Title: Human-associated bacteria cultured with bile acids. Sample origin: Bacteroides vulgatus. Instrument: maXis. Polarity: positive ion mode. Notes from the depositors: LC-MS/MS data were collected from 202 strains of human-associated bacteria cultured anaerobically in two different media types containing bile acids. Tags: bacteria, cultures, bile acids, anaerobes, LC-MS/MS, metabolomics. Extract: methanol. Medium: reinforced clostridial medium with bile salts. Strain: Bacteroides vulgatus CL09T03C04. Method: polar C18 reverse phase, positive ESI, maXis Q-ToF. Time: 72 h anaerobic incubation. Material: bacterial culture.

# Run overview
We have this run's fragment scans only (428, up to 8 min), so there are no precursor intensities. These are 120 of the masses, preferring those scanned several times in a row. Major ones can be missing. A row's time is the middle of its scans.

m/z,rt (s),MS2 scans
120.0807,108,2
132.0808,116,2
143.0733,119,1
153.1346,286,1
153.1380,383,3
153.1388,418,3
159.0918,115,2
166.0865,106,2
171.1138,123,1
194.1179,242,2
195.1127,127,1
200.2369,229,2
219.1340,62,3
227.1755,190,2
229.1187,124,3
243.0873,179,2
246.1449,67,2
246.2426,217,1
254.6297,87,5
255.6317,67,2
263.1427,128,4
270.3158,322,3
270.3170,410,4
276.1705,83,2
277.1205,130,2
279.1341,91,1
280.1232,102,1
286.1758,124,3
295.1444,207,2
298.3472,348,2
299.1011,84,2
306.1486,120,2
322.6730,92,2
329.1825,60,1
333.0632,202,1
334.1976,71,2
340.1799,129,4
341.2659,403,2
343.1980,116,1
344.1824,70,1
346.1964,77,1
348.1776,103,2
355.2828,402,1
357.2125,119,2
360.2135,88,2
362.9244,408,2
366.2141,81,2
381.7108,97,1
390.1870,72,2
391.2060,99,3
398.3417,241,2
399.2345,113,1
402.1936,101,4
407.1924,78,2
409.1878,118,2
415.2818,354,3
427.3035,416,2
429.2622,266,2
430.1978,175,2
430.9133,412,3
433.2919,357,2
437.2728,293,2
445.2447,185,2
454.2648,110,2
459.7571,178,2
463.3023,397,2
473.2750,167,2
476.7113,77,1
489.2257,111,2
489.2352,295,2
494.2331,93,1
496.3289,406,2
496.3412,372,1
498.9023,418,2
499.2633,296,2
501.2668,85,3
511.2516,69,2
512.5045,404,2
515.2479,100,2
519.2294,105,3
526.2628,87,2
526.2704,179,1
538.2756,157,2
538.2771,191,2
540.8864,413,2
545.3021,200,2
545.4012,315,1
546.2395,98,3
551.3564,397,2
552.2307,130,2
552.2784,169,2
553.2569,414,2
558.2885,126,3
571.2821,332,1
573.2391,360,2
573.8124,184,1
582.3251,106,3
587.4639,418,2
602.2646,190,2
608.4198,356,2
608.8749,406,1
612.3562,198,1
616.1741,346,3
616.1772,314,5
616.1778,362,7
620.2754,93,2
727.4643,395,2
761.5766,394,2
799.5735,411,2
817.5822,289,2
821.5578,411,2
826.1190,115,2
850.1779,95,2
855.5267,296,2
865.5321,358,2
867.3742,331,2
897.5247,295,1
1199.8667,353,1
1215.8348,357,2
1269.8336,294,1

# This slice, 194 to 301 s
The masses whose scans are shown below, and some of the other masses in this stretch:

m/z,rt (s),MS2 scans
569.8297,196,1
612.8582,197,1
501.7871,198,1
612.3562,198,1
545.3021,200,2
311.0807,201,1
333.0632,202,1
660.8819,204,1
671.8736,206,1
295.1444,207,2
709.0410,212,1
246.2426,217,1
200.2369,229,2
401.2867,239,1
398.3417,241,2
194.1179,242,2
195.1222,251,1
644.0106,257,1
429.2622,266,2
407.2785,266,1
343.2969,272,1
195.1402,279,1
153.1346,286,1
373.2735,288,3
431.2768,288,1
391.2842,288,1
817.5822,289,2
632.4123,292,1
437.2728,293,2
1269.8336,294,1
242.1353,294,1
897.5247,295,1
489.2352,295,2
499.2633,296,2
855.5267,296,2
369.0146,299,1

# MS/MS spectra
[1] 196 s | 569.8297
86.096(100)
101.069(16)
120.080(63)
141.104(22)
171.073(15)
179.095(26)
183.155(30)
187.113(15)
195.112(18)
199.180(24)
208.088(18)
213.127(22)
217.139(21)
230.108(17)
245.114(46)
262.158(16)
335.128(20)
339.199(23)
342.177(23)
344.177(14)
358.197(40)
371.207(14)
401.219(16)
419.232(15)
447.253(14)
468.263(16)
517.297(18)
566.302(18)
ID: By mass alone: 120.080 C8H10N+, 86.096 C5H12N+. Formula: undetermined. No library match.

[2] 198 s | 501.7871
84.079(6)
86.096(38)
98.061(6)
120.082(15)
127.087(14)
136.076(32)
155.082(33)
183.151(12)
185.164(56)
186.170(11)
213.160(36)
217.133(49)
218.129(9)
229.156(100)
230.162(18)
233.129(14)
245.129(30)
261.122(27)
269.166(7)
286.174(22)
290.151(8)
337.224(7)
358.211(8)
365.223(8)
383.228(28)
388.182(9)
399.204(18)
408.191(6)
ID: By mass alone: 136.076 C8H10NO+, 127.087 C6H11N2O+, 86.096 C5H12N+. Formula: undetermined. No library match.

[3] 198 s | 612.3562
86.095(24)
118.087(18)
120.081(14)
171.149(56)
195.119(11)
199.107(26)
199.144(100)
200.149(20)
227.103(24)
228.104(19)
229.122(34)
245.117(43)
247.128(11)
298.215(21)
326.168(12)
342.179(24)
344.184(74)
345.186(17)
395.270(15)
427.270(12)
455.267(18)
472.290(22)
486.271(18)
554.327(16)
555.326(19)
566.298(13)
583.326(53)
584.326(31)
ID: Neutral losses: C2H4 to 584.326. By mass alone: 120.081 C8H10N+, 118.087 C5H12NO2+. Formula: undetermined. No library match.

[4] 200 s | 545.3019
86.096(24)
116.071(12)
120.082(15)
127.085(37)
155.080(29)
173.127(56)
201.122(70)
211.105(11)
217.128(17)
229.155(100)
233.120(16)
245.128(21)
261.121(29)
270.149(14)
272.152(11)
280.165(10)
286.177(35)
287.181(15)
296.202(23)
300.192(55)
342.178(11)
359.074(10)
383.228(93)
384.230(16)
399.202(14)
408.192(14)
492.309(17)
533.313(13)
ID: By mass alone: 116.071 C5H10NO2+, 86.096 C5H12N+. Formula: undetermined. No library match.

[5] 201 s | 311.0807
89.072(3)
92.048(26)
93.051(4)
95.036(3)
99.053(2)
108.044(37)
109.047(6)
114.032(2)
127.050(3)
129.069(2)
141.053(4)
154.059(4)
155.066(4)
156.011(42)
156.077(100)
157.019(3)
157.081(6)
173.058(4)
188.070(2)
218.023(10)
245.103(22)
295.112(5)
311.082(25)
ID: Likely Sulfadimethoxine, COc1cc(NS(=O)(=O)c2ccc(N)cc2)nc(OC)n1 (C12H14N4O4S, [M+H]+). Likely class: Benzene and substituted derivatives.
Structure candidates for C12H14N4O4S [M+H]+, most likely first: 0.78 Sulfadimethoxine, COc1cc(NS(=O)(=O)c2ccc(N)cc2)nc(OC)n1; 0.09 sulphamoprine, COc1cc(OC)nc(NS(=O)(=O)c2ccc(N)cc2)n1; 0.05 Sulfadoxine, COc1ncnc(NS(=O)(=O)c2ccc(N)cc2)c1OC; 0.08 something else
Peak formulas, by exact mass: 92.048 = C6H6N+; 108.044 = C6H6NO+; 156.011 = C6H6NO2S+; 156.077 = C6H10N3O2+; 218.023 = C6H8N3O4S+ loss of C6H7N; 245.103 = C12H13N4O2+ loss of H2O2S; 311.082 = C12H15N4O4S+ precursor

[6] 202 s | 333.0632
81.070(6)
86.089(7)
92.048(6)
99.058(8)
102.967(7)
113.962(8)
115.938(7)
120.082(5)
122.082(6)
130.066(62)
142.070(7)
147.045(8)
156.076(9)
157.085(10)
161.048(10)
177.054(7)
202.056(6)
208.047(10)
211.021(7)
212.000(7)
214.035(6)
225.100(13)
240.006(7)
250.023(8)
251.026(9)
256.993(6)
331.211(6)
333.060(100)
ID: Comes out with scan 5, and the two masses fit one molecule, C12H14N4O4S, as [M+H]+ there and [M+Na]+ here. [M+Na]+ of C12H14N4O4S; best candidate, uncertain: Sulfadimethoxine, COc1cc(NS(=O)(=O)c2ccc(N)cc2)nc(OC)n1. Likely class: Benzene and substituted derivatives. This ion alone may not settle the call.
Peak formulas, by exact mass: 81.070 = C6H9+; 113.962 = CHNNaO2S+; 130.066 = C9H8N+; 177.054 = C10H9O3+; 208.047 = C10H7N3NaO+; 212.000 = C8H6NO4S+; 214.035 = C9H7N2NaO3+•; 333.060 = C12H14N4NaO4S+ precursor

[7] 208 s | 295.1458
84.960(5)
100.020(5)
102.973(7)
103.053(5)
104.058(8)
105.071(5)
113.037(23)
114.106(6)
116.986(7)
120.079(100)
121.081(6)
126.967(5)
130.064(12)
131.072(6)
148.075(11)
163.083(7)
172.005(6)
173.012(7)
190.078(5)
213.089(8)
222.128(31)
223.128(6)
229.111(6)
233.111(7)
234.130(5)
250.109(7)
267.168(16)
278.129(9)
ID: Ion formula C18H19N2O2+; adduct and structure open. A better scan would help confirm this. Some main peaks are unassigned, so the spectrum may be mixed.

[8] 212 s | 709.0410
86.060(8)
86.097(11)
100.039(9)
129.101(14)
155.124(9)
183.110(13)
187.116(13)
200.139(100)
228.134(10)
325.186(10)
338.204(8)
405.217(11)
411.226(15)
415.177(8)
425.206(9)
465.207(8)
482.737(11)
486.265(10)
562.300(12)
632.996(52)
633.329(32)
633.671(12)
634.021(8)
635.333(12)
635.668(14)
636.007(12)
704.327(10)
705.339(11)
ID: By mass alone: 100.039 C4H6NO2+, 86.097 C5H12N+, 86.060 C4H8NO+. Formula: undetermined. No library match.

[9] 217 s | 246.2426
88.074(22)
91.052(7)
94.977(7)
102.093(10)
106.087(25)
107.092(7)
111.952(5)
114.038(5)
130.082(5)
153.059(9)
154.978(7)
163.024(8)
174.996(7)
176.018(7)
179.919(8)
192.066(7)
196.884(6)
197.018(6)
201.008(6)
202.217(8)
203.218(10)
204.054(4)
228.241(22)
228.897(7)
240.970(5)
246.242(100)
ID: Ion formula C14H32NO2+; adduct and structure open.

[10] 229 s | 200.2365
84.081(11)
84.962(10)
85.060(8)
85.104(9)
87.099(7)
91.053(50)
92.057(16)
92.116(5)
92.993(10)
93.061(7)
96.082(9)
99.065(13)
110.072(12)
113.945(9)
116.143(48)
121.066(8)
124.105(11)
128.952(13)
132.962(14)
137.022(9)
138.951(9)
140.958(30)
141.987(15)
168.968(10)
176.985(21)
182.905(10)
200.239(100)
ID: Ion formula C13H30N+; adduct and structure open. A better scan would help confirm this.

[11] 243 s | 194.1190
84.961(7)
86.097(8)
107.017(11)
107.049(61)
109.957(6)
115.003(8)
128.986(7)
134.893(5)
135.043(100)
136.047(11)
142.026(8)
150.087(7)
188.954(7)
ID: By mass alone: 107.049 C7H7O+, 86.097 C5H12N+. Formula: undetermined. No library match.

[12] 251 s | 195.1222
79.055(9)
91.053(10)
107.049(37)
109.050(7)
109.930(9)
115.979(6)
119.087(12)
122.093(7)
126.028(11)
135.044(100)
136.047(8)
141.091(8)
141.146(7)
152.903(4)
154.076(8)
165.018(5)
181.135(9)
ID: By mass alone: 79.055 C6H7+. Formula: undetermined. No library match.

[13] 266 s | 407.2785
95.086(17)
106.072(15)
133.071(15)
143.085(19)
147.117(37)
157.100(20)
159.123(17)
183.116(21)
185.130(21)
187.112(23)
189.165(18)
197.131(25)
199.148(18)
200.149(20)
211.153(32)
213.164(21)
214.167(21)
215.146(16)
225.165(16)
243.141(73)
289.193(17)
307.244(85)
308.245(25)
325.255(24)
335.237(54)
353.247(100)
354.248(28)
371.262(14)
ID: Ion C24H39O5+, likely [M+H]+ of C24H38O5; structure open.

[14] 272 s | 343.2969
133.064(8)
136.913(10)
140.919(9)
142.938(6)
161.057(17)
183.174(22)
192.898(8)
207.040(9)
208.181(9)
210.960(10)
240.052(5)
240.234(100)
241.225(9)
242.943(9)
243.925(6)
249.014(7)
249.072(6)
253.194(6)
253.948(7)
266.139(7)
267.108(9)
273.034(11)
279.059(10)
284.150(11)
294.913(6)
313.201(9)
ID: Ion formula C19H39N2O3+; adduct and structure open. A better scan would help confirm this.

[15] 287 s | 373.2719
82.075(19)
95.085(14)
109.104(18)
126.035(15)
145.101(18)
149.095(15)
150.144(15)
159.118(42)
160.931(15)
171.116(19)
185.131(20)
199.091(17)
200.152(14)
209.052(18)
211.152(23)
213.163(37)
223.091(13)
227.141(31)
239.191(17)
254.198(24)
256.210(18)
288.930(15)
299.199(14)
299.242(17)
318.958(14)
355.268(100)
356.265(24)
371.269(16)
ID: Ion formula C24H37O3+; adduct and structure open. A better scan would help confirm this. Some main peaks are unassigned, so the spectrum may be mixed.

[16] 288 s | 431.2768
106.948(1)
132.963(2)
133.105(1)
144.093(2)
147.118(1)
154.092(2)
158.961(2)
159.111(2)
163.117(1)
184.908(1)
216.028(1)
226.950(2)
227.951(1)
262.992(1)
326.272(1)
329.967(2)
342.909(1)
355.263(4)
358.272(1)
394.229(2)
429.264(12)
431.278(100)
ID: Ion formula C24H40NaO5+; adduct and structure open. A better scan would help confirm this.

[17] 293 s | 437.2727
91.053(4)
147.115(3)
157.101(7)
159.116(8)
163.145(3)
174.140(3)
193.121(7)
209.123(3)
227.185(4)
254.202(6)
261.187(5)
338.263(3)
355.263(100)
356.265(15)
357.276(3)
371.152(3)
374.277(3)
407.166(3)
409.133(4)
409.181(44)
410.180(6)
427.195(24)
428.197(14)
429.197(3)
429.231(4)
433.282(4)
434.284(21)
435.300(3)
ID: Best ion formula, uncertain: C25H41O4S+. A better scan would help confirm this. Some main peaks are unassigned, so the spectrum may be mixed.

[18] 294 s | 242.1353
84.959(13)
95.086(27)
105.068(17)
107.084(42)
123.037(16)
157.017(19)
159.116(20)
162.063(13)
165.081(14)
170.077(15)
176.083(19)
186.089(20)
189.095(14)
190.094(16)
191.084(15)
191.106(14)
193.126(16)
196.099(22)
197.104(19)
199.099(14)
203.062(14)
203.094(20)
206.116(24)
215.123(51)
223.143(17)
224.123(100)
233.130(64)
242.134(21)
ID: Formula: undetermined. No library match.

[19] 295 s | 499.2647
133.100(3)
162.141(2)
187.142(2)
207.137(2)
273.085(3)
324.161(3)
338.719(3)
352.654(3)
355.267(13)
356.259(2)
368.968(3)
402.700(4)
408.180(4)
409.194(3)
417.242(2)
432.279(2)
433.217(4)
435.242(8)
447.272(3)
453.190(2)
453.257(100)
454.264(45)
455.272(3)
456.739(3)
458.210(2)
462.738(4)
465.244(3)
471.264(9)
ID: Best ion formula, uncertain: C27H40NaO7+. A better scan would help confirm this.

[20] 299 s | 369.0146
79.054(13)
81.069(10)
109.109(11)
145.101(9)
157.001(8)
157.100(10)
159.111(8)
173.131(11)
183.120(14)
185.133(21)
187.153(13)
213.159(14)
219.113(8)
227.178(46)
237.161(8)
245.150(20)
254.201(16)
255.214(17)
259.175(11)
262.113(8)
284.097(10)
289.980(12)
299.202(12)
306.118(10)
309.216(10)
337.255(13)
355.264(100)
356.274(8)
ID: By mass alone: 145.101 C11H13+, 79.054 C6H7+. Formula: undetermined. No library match.

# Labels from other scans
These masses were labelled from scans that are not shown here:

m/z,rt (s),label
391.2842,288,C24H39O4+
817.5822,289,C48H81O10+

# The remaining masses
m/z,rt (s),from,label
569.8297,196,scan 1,unlabelled
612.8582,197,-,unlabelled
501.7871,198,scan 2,unlabelled
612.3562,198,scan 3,unlabelled
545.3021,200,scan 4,unlabelled
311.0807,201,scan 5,"likely Sulfadimethoxine, C12H14N4O4S [M+H]+, often an added standard"
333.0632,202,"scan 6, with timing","probably [M+Na]+ of the molecule that gives 311.0807 (likely Sulfadimethoxine), often an added standard"
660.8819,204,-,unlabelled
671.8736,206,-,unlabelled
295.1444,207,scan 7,probably C18H19N2O2+ (the spectrum may be mixed)
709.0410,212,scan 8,unlabelled
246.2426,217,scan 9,probably C14H32NO2+
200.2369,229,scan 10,probably C13H30N+
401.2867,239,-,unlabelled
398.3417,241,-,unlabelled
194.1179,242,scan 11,unlabelled
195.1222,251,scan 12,unlabelled
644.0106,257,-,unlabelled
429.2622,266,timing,probably [M+Na]+ of the molecule that gives 407.2785 (C24H38O5)
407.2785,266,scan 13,probably C24H38O5 [M+H]+
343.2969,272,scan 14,probably C19H39N2O3+
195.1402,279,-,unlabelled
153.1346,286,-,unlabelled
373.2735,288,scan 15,probably C24H37O3+ (the spectrum may be mixed)
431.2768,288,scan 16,probably C24H40NaO5+
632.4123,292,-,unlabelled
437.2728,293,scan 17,tentatively C25H41O4S+ (the spectrum may be mixed)
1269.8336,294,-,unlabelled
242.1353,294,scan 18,unlabelled
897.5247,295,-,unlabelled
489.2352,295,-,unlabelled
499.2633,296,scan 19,tentatively C27H40NaO7+
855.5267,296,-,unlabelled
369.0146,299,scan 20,unlabelled

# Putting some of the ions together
- At 201 s, 2 masses probably come from one molecule, likely Sulfadimethoxine (C12H14N4O4S), often an added standard: 311.0807 [M+H]+ and 333.0632 [M+Na]+.
- At 266 s, 2 masses probably come from one molecule, C24H38O5: 407.2785 [M+H]+ and 429.2622 [M+Na]+.